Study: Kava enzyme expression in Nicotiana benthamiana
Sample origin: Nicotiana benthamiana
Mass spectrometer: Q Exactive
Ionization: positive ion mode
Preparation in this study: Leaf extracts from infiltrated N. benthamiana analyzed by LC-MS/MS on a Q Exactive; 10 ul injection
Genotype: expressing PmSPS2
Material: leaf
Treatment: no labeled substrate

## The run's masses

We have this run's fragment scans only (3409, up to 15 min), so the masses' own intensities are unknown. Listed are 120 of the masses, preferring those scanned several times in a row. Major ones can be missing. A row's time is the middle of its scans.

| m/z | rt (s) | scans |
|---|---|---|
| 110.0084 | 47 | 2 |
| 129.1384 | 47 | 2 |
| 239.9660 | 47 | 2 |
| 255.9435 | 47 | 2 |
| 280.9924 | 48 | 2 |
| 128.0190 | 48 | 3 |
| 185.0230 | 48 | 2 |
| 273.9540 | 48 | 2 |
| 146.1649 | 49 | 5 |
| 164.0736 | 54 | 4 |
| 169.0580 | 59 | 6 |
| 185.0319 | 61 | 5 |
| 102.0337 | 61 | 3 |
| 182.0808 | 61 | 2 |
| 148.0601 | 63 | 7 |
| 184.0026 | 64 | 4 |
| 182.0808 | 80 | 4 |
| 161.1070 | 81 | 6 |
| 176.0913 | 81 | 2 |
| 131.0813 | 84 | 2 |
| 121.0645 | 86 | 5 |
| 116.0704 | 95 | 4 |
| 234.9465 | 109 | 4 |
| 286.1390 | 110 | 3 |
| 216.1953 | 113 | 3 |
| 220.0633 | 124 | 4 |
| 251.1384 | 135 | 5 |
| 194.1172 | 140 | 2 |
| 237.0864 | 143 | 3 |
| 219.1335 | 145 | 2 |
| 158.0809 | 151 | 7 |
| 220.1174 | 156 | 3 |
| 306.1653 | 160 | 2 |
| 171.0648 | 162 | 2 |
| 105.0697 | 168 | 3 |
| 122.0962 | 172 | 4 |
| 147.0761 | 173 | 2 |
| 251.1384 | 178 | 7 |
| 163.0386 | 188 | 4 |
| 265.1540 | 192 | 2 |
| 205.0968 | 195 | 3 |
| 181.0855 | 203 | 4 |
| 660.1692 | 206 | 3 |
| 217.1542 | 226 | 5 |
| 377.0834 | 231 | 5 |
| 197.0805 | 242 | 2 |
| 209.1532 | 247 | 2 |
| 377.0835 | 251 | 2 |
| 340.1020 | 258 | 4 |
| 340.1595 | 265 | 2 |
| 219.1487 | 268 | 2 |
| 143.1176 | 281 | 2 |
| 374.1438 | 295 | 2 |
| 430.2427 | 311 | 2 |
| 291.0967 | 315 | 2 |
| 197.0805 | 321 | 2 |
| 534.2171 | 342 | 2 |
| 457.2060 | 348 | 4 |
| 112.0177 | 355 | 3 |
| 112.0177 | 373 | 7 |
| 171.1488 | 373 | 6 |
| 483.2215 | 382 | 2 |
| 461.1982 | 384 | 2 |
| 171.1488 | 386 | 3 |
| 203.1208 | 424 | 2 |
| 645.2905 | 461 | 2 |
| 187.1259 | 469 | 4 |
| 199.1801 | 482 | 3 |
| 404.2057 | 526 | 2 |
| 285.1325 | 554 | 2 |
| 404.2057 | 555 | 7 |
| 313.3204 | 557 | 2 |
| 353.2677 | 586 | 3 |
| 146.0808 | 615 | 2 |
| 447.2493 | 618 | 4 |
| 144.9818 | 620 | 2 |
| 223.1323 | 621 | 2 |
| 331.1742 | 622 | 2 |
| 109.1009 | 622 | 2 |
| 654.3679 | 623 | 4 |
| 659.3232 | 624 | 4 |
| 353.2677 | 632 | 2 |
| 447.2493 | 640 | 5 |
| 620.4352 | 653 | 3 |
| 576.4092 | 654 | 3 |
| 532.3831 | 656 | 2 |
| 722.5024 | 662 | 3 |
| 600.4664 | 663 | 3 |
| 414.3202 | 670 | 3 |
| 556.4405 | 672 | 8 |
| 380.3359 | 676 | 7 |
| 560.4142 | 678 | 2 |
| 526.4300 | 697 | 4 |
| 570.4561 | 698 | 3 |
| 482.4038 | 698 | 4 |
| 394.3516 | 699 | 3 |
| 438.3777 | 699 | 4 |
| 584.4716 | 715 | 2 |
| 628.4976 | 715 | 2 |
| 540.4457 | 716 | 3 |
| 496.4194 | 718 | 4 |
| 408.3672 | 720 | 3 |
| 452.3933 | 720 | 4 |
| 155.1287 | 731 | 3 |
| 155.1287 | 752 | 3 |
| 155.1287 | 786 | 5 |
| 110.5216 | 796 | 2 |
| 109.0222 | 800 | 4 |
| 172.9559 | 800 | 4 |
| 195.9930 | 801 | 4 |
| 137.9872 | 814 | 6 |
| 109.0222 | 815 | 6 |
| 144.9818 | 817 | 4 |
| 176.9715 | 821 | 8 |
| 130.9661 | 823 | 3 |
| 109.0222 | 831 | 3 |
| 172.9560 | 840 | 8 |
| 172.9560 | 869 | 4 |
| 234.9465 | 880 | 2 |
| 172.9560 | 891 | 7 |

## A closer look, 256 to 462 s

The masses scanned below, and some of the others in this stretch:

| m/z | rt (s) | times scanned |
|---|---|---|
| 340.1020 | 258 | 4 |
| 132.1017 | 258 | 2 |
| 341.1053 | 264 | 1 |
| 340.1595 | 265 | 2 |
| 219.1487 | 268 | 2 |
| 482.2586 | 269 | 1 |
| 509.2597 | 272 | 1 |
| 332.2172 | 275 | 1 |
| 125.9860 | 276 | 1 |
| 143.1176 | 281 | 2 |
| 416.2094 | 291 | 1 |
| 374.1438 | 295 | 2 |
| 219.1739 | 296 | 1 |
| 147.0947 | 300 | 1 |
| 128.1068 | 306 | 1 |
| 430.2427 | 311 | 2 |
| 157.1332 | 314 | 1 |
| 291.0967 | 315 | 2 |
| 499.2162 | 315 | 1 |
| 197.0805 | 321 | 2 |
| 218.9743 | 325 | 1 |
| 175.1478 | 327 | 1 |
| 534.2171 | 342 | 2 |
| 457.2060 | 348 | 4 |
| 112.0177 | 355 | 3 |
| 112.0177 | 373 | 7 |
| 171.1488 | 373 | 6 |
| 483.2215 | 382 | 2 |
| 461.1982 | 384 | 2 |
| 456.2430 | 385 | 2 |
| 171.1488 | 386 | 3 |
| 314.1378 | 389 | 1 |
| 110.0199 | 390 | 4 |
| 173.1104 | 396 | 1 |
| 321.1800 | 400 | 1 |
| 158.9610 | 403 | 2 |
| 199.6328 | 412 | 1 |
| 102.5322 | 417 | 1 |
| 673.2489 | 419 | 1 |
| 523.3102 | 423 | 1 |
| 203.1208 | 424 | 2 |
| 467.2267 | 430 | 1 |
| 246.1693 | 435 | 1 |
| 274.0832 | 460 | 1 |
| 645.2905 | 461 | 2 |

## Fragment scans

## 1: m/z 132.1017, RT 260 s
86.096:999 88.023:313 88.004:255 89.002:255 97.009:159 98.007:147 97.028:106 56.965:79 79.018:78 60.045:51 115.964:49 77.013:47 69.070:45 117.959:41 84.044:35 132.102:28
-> Ion C6H14NO2+, likely [M+H]+ of C6H13NO2; structure open. Much of the strong signal is not assigned to this ion.

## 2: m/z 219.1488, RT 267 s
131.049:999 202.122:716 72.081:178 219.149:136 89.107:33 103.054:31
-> Likely Cinnamoyl putrescin, NCCCCNC(=O)C=Cc1ccccc1 or a close isomer (C13H18N2O, [M+H]+). Estimated probability 0.84.
Possible structures for C13H18N2O [M+H]+ (probability):
- 49% Cinnamoyl putrescin, NCCCCNC(=O)C=Cc1ccccc1
- 51% not listed
Assigned peaks:
- 72.081 C4H10N+
- 131.049 C9H7O+ (C4H12N2 lost)
- 202.122 C13H16NO+ (NH3 lost)
- 219.149 C13H19N2O+ precursor

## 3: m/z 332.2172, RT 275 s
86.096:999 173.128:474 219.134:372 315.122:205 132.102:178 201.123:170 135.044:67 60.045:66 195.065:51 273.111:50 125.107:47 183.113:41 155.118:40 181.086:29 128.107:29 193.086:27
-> Ion C15H30N3O5+, likely [M+H]+ of C15H29N3O5; structure open. Estimated probability 0.98.
Possible structures for C15H29N3O5 [M+H]+ (probability):
- 11% Ile-Ser-Ile, CCC(C)C(N)C(=O)NC(CO)C(=O)NC(C(=O)O)C(C)CC
- 6% Leu-Ser-Leu, CC(C)CC(N)C(=O)NC(CO)C(=O)NC(CC(C)C)C(=O)O
- 4% Ile-Ser-Leu, CCC(C)C(N)C(=O)NC(CO)C(=O)NC(CC(C)C)C(=O)O
- 4% Leu-Ser-Ile, CCC(C)C(NC(=O)C(CO)NC(=O)C(N)CC(C)C)C(=O)O
- 75% not listed
Assigned peaks:
- 60.045 C2H6NO+
- 86.096 C5H12N+
- 125.107 C7H13N2+
- 132.102 C6H14NO2+
- 135.044 C8H7O2+
- 155.118 C8H15N2O+
- 173.128 C8H17N2O2+
- 183.113 C9H15N2O2+
- 201.123 C9H17N2O3+
- 219.134 C9H19N2O4+

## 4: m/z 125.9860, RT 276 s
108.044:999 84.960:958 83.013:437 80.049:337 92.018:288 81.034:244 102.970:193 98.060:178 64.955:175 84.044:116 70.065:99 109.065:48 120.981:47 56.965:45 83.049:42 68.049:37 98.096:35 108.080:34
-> No annotation.

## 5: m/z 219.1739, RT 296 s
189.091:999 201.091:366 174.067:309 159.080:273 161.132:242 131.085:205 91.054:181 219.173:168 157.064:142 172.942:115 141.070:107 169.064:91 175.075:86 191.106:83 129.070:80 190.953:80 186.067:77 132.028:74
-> The ion is C15H23O+. Much of the strong signal is not assigned to this ion.

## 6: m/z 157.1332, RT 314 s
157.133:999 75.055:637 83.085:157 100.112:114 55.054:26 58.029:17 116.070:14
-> [M+H]+ of C8H16N2O; best candidate, uncertain: 1-cyclohexyl-3-methylurea, CNC(=O)NC1CCCCC1. Estimated probability 0.61.
Possible structures for C8H16N2O [M+H]+ (probability):
- 61% 1-cyclohexyl-3-methylurea, CNC(=O)NC1CCCCC1
- 39% not listed
Assigned peaks:
- 55.054 C4H7+
- 75.055 C2H7N2O+ (C6H10 lost)
- 83.085 C6H11+ (C2H6N2O lost)
- 100.112 C6H14N+ (C2H3NO lost)
- 157.133 C8H17N2O+ precursor

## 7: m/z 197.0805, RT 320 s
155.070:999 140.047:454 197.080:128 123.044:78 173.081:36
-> [M+H]+ of C10H12O4; a weak lead is 3',5'-Dimethoxy-4'-hydroxyacetophenone, COc1cc(C(C)=O)cc(OC)c1O or something close to it. Estimated probability 0.65. Likely class: Organooxygen compounds.
Possible structures for C10H12O4 [M+H]+ (probability):
- 28% 3',5'-Dimethoxy-4'-hydroxyacetophenone, COc1cc(C(C)=O)cc(OC)c1O
- 3% 1-(3-hydroxy-4,5-dimethoxyphenyl)ethanone, COc1cc(C(C)=O)cc(O)c1OC
- 69% not listed
Assigned peaks:
- 123.044 C7H7O2+ (C3H6O2 lost)
- 140.047 C7H8O3+•
- 155.070 C8H11O3+ (C2H2O lost)
- 197.080 C10H13O4+ precursor

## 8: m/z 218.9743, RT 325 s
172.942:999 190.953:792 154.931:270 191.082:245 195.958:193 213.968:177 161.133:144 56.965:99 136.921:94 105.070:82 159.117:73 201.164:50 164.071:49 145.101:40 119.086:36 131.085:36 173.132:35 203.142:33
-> Likely inorganic or metal-containing ion. Estimated probability 0.80.

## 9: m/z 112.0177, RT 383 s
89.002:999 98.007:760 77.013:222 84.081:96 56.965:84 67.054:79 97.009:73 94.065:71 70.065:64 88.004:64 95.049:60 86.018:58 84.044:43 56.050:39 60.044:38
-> Unassigned.

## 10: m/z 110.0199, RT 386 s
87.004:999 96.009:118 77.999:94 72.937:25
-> Likely inorganic or metal-containing ion. A better scan would help confirm this. Estimated probability 0.90.

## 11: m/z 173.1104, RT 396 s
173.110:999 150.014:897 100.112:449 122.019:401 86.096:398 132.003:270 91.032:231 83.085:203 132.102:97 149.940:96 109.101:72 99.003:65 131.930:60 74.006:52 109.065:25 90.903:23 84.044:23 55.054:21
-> The ion is C8H17N2S+. A better scan would help confirm this.

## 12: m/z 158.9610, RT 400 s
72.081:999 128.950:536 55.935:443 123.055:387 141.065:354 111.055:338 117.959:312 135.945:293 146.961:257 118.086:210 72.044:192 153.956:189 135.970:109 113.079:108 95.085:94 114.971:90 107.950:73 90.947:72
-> Precursor loses CH2O to 128.950.

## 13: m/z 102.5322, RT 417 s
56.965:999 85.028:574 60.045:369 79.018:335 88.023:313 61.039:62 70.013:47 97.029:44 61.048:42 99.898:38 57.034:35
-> Unassigned.

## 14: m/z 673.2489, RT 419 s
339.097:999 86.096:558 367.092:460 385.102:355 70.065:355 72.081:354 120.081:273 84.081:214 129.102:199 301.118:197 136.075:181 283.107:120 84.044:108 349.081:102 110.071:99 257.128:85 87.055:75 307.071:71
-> Ion formula probably C35H37N4O10+. Estimated probability 0.74.
Assigned peaks:
- 70.065 C4H8N+
- 72.081 C4H10N+
- 84.044 C4H6NO+
- 84.081 C5H10N+
- 86.096 C5H12N+
- 87.055 C3H7N2O+
- 110.071 C5H8N3+
- 120.081 C8H10N+
- 129.102 C6H13N2O+
- 136.075 C8H10NO+
- 257.128 C15H17N2O2+
- 283.107 C16H15N2O3+
- 301.118 C16H17N2O4+
- 307.071 C17H11N2O4+
- 339.097 C18H15N2O5+
- 349.081 C19H13N2O5+
- 367.092 C19H15N2O6+
- 385.102 C19H17N2O7+

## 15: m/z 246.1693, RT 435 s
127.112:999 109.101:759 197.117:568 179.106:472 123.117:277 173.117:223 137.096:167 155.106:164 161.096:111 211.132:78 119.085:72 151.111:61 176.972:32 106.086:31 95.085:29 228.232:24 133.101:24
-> A weak lead: FA 11:2;O2 methyl ester, C12H20O4, [M+NH4]+. Estimated probability 0.50.
Assigned peaks:
- 109.101 C8H13+
- 119.085 C9H11+
- 123.117 C9H15+
- 127.112 C8H15O+
- 137.096 C9H13O+
- 151.111 C10H15O+
- 155.106 C9H15O2+ (C3H9NO2 lost)
- 161.096 C11H13O+
- 173.117 C9H17O3+ (C3H7NO lost)
- 179.106 C11H15O2+
- 197.117 C11H17O3+
- 211.132 C12H19O3+ (H2O + NH3 lost)

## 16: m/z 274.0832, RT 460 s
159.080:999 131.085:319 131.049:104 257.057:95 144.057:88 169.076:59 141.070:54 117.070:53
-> Ion formula probably C11H17NO5P+. Estimated probability 0.63.
Assigned peaks:
- 117.070 C9H9+
- 131.049 C9H7O+
- 131.085 C10H11+
- 141.070 C11H9+
- 257.057 C11H14O5P+ (NH3 lost)

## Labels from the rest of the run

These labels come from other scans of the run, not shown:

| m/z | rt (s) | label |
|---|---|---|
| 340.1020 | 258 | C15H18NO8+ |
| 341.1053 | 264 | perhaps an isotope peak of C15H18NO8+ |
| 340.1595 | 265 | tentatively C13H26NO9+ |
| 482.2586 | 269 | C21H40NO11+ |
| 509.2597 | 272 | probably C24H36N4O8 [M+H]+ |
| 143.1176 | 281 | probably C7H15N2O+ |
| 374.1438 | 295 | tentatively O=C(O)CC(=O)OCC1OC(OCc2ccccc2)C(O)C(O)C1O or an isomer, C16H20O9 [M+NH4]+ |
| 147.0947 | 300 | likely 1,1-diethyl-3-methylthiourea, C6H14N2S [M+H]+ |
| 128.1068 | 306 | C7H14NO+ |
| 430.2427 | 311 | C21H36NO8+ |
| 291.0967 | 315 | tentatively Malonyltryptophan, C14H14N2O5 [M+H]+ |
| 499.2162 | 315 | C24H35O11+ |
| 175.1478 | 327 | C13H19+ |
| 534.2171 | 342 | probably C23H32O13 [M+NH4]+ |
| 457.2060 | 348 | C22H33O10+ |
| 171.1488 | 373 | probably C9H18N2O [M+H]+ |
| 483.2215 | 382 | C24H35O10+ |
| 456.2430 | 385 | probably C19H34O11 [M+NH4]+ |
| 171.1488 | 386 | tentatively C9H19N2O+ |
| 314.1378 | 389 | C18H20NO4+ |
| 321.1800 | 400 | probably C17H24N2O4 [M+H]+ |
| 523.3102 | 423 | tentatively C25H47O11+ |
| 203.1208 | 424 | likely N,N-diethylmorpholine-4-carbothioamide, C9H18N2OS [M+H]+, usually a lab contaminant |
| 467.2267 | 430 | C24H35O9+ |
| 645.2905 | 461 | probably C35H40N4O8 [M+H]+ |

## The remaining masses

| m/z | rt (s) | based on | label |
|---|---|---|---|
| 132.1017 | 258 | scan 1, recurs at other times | probably C6H13NO2 [M+H]+ (the spectrum may be mixed) (perhaps background, or a peak's tail) |
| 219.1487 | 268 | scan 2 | likely Cinnamoyl putrescin or an isomer, C13H18N2O [M+H]+ |
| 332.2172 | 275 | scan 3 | probably C15H29N3O5 [M+H]+ |
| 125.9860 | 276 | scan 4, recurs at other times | unknown (perhaps background, or a peak's tail) |
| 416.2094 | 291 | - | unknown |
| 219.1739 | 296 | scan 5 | probably C15H23O+ (the spectrum may be mixed) |
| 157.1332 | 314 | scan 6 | tentatively 1-cyclohexyl-3-methylurea, C8H16N2O [M+H]+, usually a lab contaminant |
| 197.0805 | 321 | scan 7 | tentatively 3',5'-Dimethoxy-4'-hydroxyacetophenone or an isomer, C10H12O4 [M+H]+ |
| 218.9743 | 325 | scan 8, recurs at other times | probably an inorganic or metal-containing ion (perhaps background, or a peak's tail) |
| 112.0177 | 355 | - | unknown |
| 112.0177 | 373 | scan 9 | unknown |
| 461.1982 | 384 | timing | probably [M+Na]+ of the molecule that gives 456.2430 (C19H34O11) |
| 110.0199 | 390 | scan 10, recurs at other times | probably an inorganic or metal-containing ion (perhaps background, or a peak's tail) |
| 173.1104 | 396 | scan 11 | probably C8H17N2S+ |
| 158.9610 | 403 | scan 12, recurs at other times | unknown (perhaps background, or a peak's tail) |
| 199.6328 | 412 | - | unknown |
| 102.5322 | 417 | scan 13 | unknown |
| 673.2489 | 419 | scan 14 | tentatively C35H37N4O10+ |
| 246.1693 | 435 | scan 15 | tentatively FA 11:2;O2 methyl ester, C12H20O4 [M+NH4]+ |
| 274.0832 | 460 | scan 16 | tentatively C11H17NO5P+ |

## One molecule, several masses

- At 385 s, 2 masses probably come from one molecule, C19H34O11: 456.2430 [M+NH4]+ and 461.1982 [M+Na]+.